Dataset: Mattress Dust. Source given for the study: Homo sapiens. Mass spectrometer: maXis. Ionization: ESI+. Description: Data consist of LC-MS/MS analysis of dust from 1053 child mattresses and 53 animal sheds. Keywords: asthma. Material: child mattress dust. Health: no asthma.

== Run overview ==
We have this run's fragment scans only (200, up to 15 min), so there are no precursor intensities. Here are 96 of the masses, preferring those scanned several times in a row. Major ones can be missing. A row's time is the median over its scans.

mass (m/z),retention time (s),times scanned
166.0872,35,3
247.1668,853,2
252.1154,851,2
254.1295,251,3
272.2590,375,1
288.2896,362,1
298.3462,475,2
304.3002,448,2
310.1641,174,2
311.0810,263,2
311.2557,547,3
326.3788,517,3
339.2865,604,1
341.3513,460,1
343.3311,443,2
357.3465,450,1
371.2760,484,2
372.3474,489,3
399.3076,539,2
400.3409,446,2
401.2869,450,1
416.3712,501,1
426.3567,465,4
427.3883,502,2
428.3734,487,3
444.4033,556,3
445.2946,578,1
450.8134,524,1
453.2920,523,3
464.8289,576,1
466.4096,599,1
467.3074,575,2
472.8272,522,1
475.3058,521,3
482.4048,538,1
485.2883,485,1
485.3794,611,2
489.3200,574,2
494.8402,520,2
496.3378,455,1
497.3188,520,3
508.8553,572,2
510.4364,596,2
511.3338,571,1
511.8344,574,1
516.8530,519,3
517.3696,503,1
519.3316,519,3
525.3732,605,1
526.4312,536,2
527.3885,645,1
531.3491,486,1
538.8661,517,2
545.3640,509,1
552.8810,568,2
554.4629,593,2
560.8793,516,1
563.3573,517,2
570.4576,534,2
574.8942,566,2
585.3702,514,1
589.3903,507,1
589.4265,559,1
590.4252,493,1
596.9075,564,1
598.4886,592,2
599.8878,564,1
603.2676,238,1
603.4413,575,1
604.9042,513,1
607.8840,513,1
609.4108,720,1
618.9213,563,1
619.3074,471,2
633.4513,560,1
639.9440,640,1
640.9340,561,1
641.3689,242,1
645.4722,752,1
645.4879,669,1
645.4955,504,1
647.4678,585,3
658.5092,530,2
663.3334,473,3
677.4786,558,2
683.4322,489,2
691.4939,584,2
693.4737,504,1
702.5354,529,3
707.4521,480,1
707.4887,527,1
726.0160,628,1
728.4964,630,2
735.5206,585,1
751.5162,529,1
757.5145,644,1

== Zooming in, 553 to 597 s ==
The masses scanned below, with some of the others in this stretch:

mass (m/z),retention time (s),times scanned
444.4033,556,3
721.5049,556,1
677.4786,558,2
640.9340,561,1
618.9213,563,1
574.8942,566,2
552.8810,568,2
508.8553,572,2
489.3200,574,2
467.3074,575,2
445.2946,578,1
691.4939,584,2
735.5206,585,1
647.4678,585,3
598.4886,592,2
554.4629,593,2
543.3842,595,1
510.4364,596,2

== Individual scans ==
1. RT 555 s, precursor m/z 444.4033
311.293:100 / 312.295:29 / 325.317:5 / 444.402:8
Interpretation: Ion formula probably C26H54NO4+. (p = 0.84).
Annotated peaks: 311.293: C20H39O2+; 444.402: C26H54NO4+ (precursor)

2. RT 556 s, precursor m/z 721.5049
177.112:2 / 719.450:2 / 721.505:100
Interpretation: C36H74NaO12+; most likely C36H74O12 as [M+Na]+. No structure assigned. Another ion of the same compound would help confirm this. (p = 0.81)

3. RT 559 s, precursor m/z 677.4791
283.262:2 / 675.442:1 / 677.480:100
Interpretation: Tentatively CCCCCCCCCCCCCCOCCOCCOCCOCCOCCOCCOCCOCCOCCOCCO or a related isomer (C34H70O11, [M+Na]+). (p = 0.51). Likely class: Organooxygen compounds. Another ion of the same compound would help confirm this.
Annotated peaks: 283.262: C18H35O2+; 677.480: C34H70NaO11+ (precursor)

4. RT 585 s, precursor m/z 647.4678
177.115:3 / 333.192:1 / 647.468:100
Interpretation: The ion is C33H68NaO10+. Another ion of the same compound would help confirm this.

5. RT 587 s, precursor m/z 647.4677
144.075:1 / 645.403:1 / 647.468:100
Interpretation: Ion formula probably C33H68NaO10+. This scan alone may not settle the call.

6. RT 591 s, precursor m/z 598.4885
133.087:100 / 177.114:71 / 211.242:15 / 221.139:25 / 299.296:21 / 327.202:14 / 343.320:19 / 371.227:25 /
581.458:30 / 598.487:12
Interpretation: Tentatively CCCCCCCCCCCCCCCOCCOCCOCCOCCOCCOCCOCCOCCO or a related isomer (C31H64O9, [M+NH4]+). (p = 0.51).
Possible structures for C31H64O9 [M+NH4]+ (probability): CCCCCCCCCCCCCCCOCCOCCOCCOCCOCCOCCOCCOCCO (0.41); other (0.59)
Annotated peaks: 211.242: C15H31+; 299.296: C19H39O2+; 327.202: C14H31O8+; 371.227: C16H35O9+; 581.458: C31H65O9+; 598.487: C31H68NO9+ (precursor)

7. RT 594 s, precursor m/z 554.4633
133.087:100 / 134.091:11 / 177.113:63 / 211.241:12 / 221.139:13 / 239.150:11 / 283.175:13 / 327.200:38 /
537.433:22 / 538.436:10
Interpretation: Tentatively CCCCCCCCCCCCCCCOCCOCCOCCOCCOCCOCCOCCO or a related isomer (C29H60O8, [M+NH4]+). (p = 0.54).
Annotated peaks: 211.241: C15H31+; 239.150: C10H23O6+; 283.175: C12H27O7+; 327.200: C14H31O8+; 537.433: C29H61O8+

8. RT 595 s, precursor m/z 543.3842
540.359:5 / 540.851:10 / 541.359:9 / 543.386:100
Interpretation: The ion is C28H56NaO8+. Another ion of the same compound would help confirm this.

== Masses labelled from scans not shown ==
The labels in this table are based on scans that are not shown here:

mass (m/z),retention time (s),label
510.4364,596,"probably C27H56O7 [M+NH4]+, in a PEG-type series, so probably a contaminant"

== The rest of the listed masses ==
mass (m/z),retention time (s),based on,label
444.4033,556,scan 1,tentatively C26H54NO4+
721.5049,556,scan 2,probably C36H74O12 [M+Na]+
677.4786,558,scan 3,"tentatively CCCCCCCCCCCCCCOCCOCCOCCOCCOCCOCCOCCOCCOCCOCCO or an isomer, C34H70O11 [M+Na]+, usually a lab contaminant"
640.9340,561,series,"probably an ethoxylated polymer, one of a series with steps of C2H4O"
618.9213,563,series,"probably an ethoxylated polymer, one of a series with steps of C2H4O"
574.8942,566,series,"probably an ethoxylated polymer, one of a series with steps of C2H4O"
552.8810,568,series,"probably an ethoxylated polymer, one of a series with steps of C2H4O"
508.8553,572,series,"probably an ethoxylated polymer, one of a series with steps of C2H4O"
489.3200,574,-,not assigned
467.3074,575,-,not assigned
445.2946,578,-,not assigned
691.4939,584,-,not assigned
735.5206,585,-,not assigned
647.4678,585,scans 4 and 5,probably C33H68NaO10+
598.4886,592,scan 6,"tentatively CCCCCCCCCCCCCCCOCCOCCOCCOCCOCCOCCOCCOCCO or an isomer, C31H64O9 [M+NH4]+, usually a lab contaminant"
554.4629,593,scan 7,"tentatively CCCCCCCCCCCCCCCOCCOCCOCCOCCOCCOCCOCCO or an isomer, C29H60O8 [M+NH4]+, usually a lab contaminant"
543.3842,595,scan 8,probably C28H56NaO8+